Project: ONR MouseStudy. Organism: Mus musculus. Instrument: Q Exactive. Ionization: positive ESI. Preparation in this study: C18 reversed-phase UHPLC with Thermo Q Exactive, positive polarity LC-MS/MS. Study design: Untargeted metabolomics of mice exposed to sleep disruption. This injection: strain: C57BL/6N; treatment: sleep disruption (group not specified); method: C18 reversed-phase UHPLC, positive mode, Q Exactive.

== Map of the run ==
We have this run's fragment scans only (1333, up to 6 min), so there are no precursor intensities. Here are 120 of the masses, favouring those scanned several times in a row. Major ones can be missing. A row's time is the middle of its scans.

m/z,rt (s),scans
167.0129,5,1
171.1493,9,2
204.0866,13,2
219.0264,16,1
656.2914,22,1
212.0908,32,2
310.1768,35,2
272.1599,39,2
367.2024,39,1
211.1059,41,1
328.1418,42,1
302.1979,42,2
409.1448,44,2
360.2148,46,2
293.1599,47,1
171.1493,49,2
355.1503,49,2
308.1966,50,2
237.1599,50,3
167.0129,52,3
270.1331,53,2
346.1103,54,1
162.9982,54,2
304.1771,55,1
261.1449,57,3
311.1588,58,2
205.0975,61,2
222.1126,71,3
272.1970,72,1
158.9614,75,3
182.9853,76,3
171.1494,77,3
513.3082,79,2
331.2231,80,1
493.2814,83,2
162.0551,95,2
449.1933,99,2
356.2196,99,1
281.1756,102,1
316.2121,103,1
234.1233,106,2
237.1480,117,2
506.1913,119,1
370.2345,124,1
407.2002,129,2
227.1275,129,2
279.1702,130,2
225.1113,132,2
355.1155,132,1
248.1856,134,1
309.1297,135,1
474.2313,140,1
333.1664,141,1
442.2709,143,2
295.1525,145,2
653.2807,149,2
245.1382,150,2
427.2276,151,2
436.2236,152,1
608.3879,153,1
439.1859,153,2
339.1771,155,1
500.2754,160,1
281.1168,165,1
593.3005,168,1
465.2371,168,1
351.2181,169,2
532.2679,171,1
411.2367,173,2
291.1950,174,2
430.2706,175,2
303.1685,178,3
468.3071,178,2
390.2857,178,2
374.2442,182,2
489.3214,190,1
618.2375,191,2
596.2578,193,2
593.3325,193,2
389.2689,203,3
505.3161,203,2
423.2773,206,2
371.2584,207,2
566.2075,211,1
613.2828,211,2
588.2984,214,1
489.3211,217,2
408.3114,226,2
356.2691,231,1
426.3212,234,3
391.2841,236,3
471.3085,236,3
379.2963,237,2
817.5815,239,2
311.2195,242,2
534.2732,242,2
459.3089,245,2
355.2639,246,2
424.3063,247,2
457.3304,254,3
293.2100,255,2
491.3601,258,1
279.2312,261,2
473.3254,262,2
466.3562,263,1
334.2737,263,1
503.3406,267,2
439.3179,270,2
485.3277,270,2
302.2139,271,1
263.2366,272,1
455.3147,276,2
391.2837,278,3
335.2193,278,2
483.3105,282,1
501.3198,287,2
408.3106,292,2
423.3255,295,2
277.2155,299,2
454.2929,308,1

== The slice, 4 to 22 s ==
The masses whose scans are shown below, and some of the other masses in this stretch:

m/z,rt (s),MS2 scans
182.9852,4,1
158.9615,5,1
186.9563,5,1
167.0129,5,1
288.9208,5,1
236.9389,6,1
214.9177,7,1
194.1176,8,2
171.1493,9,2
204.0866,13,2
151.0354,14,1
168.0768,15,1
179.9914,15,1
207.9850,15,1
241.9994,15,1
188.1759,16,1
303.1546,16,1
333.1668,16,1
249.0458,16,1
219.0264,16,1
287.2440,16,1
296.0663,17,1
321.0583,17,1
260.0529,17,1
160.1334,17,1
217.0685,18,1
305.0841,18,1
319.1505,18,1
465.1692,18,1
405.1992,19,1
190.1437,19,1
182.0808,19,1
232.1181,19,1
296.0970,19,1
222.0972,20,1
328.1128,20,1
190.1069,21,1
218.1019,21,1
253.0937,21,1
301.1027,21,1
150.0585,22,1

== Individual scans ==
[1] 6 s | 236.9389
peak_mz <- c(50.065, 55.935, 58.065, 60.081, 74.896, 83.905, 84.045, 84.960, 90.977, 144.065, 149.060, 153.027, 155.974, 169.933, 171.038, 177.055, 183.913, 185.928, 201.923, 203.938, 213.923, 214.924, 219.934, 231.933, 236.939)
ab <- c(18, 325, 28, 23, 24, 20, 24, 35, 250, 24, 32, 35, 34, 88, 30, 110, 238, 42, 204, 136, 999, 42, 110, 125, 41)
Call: Likely inorganic or metal-containing ion.

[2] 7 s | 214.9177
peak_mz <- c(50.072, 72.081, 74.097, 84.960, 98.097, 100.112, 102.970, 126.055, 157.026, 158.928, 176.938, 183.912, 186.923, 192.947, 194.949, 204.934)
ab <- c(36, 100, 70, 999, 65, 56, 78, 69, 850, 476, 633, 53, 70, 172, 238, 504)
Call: Likely inorganic or metal-containing ion.

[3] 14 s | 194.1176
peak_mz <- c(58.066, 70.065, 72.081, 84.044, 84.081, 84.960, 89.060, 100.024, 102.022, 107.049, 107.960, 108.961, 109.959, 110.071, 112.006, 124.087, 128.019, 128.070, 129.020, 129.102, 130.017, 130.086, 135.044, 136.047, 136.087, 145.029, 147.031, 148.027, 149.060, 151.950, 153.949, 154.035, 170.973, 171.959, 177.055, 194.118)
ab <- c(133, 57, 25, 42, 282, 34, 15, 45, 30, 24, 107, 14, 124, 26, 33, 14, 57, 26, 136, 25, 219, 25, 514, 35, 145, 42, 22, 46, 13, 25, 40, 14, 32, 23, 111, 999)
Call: Likely formula C11H15NO2 ([M+H]+, ion C11H16NO2+).
Annotated peaks:
- 58.066: C3H8N+ loss of C8H8O2
- 70.065: C4H8N+ loss of C7H8O2
- 72.081: C4H10N+ loss of C7H6O2
- 84.044: C4H6NO+ loss of C7H10O
- 84.081: C5H10N+ loss of C6H6O2
- 107.049: C7H7O+ loss of C4H9NO
- 128.070: C6H10NO2+ loss of C5H6
- 130.086: C6H12NO2+ loss of C5H4
- 135.044: C8H7O2+ loss of C3H9N
- 194.118: C11H16NO2+ precursor

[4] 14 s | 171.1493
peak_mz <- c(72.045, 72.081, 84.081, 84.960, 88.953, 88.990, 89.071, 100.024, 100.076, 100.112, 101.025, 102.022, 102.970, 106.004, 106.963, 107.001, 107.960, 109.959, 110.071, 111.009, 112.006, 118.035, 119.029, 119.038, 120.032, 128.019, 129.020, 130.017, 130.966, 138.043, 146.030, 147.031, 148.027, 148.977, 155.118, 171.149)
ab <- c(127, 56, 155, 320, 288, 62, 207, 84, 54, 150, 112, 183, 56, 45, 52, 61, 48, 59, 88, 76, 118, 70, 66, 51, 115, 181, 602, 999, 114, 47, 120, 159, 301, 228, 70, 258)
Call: Best ion formula, uncertain: C9H19N2O+. A better scan would help confirm this. Some main peaks are unassigned, so the spectrum may be mixed.

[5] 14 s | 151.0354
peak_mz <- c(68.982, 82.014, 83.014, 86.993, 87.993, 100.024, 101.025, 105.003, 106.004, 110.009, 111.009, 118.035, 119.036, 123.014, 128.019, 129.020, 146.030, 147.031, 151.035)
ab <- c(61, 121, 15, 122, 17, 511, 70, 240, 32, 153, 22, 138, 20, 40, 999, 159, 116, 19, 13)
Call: Probably not a sample metabolite as such: magnesium adduct ion, MgC5H7N2O2+.

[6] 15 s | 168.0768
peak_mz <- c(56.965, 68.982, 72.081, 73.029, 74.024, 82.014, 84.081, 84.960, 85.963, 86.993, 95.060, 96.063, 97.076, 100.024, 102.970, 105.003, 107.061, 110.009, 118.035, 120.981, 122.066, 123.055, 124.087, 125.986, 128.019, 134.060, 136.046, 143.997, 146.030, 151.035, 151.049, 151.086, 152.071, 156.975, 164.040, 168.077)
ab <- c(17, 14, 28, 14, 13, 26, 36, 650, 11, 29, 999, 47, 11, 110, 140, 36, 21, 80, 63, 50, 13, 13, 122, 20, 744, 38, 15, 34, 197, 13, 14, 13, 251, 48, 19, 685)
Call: Likely Spinacine, O=C(O)C1Cc2[nH]cnc2CN1 (C7H9N3O2, [M+H]+). Some main peaks are unassigned, so the spectrum may be mixed.

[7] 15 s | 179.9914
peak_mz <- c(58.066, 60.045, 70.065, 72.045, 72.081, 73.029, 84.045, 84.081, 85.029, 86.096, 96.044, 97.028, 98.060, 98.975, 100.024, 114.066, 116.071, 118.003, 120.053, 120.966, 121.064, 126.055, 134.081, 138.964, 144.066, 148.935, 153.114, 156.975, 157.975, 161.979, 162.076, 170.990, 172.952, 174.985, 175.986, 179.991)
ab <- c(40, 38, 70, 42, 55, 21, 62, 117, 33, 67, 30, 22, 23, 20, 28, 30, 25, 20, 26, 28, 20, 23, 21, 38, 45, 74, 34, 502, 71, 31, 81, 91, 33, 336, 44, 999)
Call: Best ion formula, uncertain: C5H3NNaO5+. May be an in-source fragment.

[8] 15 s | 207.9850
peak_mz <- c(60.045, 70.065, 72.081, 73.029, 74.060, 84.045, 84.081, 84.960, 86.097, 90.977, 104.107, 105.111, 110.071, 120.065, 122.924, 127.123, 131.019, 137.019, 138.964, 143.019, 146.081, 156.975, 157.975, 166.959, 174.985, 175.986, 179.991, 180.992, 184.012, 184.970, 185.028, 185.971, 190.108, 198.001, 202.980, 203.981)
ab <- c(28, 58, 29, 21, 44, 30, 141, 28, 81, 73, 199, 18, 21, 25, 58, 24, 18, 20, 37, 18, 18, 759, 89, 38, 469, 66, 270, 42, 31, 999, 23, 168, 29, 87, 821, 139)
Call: Likely inorganic or metal-containing ion.

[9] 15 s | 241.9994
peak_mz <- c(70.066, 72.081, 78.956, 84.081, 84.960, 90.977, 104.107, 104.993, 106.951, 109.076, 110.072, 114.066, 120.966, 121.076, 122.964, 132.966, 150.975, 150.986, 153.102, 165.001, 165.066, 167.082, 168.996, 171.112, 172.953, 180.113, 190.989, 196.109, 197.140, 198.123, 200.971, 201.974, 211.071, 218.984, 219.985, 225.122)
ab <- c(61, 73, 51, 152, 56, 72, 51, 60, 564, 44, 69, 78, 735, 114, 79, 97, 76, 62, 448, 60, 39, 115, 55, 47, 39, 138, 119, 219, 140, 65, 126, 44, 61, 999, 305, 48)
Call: Likely inorganic or metal-containing ion. A better scan would help confirm this.

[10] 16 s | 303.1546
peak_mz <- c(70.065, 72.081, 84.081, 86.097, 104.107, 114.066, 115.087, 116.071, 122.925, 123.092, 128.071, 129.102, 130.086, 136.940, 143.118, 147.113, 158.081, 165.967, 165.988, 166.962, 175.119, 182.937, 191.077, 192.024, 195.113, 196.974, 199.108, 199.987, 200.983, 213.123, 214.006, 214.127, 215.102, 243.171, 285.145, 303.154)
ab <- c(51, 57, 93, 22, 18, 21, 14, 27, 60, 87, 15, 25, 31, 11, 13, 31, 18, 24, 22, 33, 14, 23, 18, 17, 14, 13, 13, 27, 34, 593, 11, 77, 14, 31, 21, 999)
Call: Neutral losses: C6H12O6 to 123.092. Tentative formulas, best first: C13H23N2O6+ 0.80. If right, neutral C13H22N2O6, [M+H]+. Under C13H23N2O6+: fragments: 213.123 C10H17N2O3+, 147.113 C6H15N2O2+, 130.086 C6H12NO2+, 129.102 C6H13N2O+, 123.092 C7H11N2+, 116.071 C5H10NO2+, 84.081 C5H10N+, 72.081 C4H10N+, 70.065 C4H8N+.

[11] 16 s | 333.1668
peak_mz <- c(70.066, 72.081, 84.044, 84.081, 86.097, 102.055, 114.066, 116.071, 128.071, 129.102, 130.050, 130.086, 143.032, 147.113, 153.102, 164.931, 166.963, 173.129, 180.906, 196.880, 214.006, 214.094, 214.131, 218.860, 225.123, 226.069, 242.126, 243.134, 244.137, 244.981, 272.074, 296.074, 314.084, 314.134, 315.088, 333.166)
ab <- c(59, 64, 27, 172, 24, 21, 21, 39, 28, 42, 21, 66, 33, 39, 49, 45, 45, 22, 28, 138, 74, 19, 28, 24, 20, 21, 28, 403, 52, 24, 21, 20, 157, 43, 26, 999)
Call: Neutral losses: C6H12O6 to 153.102, C8H13NO5 to 130.086. By mass alone: 130.050 C5H8NO3+, 116.071 C5H10NO2+, 102.055 C4H8NO2+, 86.097 C5H12N+, 84.081 C5H10N+, 84.044 C4H6NO+, 72.081 C4H10N+, 70.066 C4H8N+.

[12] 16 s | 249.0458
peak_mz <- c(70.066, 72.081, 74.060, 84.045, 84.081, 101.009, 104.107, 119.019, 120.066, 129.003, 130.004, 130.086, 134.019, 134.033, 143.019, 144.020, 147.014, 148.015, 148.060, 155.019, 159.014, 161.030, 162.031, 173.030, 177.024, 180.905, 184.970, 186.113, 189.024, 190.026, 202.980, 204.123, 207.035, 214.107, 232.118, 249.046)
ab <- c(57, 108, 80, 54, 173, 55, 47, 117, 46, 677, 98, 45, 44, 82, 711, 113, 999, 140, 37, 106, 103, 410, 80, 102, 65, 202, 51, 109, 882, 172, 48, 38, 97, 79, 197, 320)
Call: Neutral losses: C2H4O2 to 189.024. Tentative formulas, best first: C6H9N4O7+ 0.20.

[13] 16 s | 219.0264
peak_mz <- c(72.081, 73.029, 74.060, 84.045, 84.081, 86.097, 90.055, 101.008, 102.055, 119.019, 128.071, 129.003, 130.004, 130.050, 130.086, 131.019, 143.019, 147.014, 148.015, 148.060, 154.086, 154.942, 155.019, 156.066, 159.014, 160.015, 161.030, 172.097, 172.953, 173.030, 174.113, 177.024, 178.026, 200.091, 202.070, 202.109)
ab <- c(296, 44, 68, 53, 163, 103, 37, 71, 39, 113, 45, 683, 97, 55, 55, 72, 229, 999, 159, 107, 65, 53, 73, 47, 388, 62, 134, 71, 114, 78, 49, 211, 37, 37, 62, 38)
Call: By mass alone: 130.050 C5H8NO3+, 84.045 C4H6NO+, 74.060 C3H8NO+.

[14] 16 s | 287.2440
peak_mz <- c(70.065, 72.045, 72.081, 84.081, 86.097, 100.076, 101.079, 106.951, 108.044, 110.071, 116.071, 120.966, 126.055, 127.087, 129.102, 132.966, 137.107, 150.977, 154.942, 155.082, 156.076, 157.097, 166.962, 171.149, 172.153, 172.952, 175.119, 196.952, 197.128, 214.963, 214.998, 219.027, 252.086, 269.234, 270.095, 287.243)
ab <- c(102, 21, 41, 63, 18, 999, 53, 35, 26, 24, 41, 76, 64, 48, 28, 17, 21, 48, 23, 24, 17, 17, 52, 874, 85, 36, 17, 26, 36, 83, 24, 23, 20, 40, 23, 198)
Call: Likely N1,N12-Diacetylspermine, CC(=O)NCCCNCCCCNCCCNC(C)=O (C14H30N4O2, [M+H]+). Likely class: Carboximidic acids and derivatives.
Possible structures for C14H30N4O2 [M+H]+ (probability):
- N1,N12-Diacetylspermine, CC(=O)NCCCNCCCCNCCCNC(C)=O, p=71%
- not listed, p=29%
Annotated peaks:
- 70.065: C4H8N+
- 72.081: C4H10N+
- 84.081: C5H10N+
- 100.076: C5H10NO+ (*CCCNC(C)=O)
- 116.071: C5H10NO2+ loss of C9H21N3
- 126.055: C6H8NO2+
- 127.087: C6H11N2O+ loss of C8H20N2O
- 171.149: C9H19N2O+ (*CCCCNCCCNC(C)=O)
- 269.234: C14H29N4O+ loss of H2O
- 287.243: C14H31N4O2+ precursor

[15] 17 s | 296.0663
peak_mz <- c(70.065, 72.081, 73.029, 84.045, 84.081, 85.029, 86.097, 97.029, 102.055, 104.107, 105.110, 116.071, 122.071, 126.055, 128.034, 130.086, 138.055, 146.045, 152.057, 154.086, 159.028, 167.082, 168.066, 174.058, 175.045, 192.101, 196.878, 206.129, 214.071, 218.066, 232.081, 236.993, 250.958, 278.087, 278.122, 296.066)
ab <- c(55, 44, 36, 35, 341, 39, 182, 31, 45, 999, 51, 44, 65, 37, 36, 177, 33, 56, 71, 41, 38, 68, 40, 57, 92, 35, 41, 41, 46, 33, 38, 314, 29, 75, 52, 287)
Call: Tentatively Glycero-3-phosphocholine, C[N+](C)(C)CCOP(=O)([O-])OCC(O)CO (C8H20NO6P, [M+K]+). A better scan would help confirm this.
Possible structures for C8H20NO6P [M+K]+ (probability):
- Glycero-3-phosphocholine, C[N+](C)(C)CCOP(=O)([O-])OCC(O)CO, p=54%
- not listed, p=46%
Annotated peaks:
- 70.065: C4H8N+
- 72.081: C4H10N+
- 84.081: C5H10N+
- 86.097: C5H12N+
- 102.055: C4H8NO2+
- 104.107: C5H14NO+ loss of C3H6KO5P
- 116.071: C5H10NO2+
- 130.086: C6H12NO2+
- 154.086: C8H12NO2+
- 168.066: C8H10NO3+
- 236.993: C5H11KO6P+ loss of C3H9N
- 296.066: C8H20KNO6P+ precursor

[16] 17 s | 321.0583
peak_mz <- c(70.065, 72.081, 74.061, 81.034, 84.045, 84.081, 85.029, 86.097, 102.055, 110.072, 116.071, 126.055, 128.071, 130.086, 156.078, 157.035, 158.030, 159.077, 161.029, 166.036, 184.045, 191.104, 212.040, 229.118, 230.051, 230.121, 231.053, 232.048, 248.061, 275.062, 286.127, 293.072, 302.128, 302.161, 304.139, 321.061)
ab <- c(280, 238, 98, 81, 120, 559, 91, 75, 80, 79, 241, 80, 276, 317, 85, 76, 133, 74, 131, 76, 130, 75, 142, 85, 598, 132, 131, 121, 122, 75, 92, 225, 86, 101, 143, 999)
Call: By mass alone: 126.055 C6H8NO2+, 116.071 C5H10NO2+, 102.055 C4H8NO2+, 86.097 C5H12N+, 85.029 C4H5O2+, 84.081 C5H10N+, 84.045 C4H6NO+, 81.034 C5H5O+, 74.061 C3H8NO+, 72.081 C4H10N+, 70.065 C4H8N+.

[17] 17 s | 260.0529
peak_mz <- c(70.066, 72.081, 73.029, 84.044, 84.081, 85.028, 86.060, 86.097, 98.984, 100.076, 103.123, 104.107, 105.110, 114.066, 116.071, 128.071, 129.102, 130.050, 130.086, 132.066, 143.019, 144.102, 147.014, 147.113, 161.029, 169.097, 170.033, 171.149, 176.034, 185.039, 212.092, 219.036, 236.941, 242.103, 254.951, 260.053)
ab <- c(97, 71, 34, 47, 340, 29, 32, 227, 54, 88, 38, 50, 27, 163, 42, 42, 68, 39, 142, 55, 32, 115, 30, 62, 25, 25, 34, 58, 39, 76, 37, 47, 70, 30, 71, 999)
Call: Tentatively N-acetylglucosamine, CC(=O)NC1C(O)OC(CO)C(O)C1O or a related isomer (C8H15NO6, [M+K]+). Another ion of the same compound would help confirm this.
Annotated peaks:
- 70.066: C4H8N+ loss of C4H7KO6
- 72.081: C4H10N+ loss of C4H5KO6
- 73.029: C3H5O2+ loss of C5H10KNO4
- 84.044: C4H6NO+ loss of C4H9KO5
- 84.081: C5H10N+ loss of C3H5KO6
- 85.028: C4H5O2+ loss of C4H10KNO4
- 86.060: C4H8NO+ loss of C4H7KO5
- 86.097: C5H12N+ loss of C3H3KO6
- 98.984: C2H4KO2+ loss of C6H11NO4
- 100.076: C5H10NO+ loss of C3H5KO5
- 104.107: C5H14NO+ loss of C3HKO5
- 128.071: C6H10NO2+ loss of C2H5KO4
- 130.050: C5H8NO3+ loss of C3H7KO3
- 130.086: C6H12NO2+ loss of C2H3KO4
- 132.066: C5H10NO3+ loss of C3H5KO3
- 260.053: C8H15KNO6+ precursor

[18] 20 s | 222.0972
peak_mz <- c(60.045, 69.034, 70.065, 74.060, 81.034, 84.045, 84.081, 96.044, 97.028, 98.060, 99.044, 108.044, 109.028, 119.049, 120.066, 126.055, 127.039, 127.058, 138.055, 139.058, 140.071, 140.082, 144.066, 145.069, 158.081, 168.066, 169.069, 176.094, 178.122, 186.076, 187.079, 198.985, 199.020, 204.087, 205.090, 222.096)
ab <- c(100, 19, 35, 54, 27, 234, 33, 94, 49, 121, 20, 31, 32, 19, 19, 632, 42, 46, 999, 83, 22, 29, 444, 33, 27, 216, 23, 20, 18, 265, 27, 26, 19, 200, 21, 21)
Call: Comes out with scan 17, and together they fit one molecule, C8H15NO6, as [M+K]+ there and [M+H]+ here. Putatively N-acetylglucosamine (C8H15NO6, [M+H]+): C1(O)C(CO)OC(O)C(NC(C)=O)C1O Could also be N-Acetyl-D-Mannosamine (CC(=O)NC(C=O)C(O)C(O)C(O)CO). Belongs to Organic oxygen compounds / Organooxygen compounds.
Annotated peaks:
- 60.045: C2H6NO+ loss of C6H10O5
- 81.034: C5H5O+
- 84.045: C4H6NO+ loss of C4H10O5
- 96.044: C5H6NO+
- 97.028: C5H5O2+
- 98.060: C5H8NO+ loss of C3H8O5
- 109.028: C6H5O2+
- 126.055: C6H8NO2+
- 127.039: C6H7O3+
- 138.055: C7H8NO2+
- 144.066: C6H10NO3+ loss of C2H6O3
- 168.066: C8H10NO3+ loss of 3 H2O
- 186.076: C8H12NO4+ loss of 2 H2O
- 204.087: C8H14NO5+ loss of H2O
- 222.096: C8H16NO6+ precursor

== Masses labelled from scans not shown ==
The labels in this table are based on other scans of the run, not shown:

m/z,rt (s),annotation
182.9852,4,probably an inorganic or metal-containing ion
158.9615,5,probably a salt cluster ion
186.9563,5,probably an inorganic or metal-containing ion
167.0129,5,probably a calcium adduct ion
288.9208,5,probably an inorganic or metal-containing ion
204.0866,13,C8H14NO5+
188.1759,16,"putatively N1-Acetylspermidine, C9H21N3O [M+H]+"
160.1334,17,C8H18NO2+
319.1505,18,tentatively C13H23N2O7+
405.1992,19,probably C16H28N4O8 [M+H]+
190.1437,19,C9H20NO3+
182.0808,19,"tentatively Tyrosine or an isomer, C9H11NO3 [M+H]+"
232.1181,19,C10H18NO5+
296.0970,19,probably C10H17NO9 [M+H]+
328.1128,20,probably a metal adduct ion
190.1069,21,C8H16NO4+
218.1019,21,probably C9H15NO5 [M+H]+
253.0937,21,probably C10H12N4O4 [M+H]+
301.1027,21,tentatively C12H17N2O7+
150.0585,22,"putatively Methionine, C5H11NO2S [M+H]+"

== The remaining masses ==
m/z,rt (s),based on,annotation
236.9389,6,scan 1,probably an inorganic or metal-containing ion
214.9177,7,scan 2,probably an inorganic or metal-containing ion
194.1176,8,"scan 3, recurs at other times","probably C11H15NO2 [M+H]+ (perhaps background, or a peak's tail)"
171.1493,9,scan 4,tentatively C9H19N2O+ (the spectrum may be mixed)
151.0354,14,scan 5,probably a magnesium adduct ion
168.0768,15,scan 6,"likely Spinacine, C7H9N3O2 [M+H]+ (the spectrum may be mixed)"
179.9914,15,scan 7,tentatively C5H3NNaO5+
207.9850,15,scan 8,probably an inorganic or metal-containing ion
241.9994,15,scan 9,probably an inorganic or metal-containing ion
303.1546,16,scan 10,unknown
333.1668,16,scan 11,unknown
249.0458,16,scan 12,unknown
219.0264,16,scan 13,unknown
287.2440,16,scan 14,"likely N1,N12-Diacetylspermine, C14H30N4O2 [M+H]+"
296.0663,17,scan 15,"tentatively Glycero-3-phosphocholine, C8H20NO6P [M+K]+"
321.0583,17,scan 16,unknown
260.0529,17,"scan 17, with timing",probably [M+K]+ of the molecule that gives 222.0972 (putatively N-acetylglucosamine or an isomer)
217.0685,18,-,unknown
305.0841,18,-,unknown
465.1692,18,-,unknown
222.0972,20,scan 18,"putatively N-acetylglucosamine or an isomer, C8H15NO6 [M+H]+"

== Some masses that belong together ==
- At 20 s, 2 masses probably come from one molecule, putatively N-acetylglucosamine or an isomer (C8H15NO6): 222.0972 [M+H]+ and 260.0529 [M+K]+.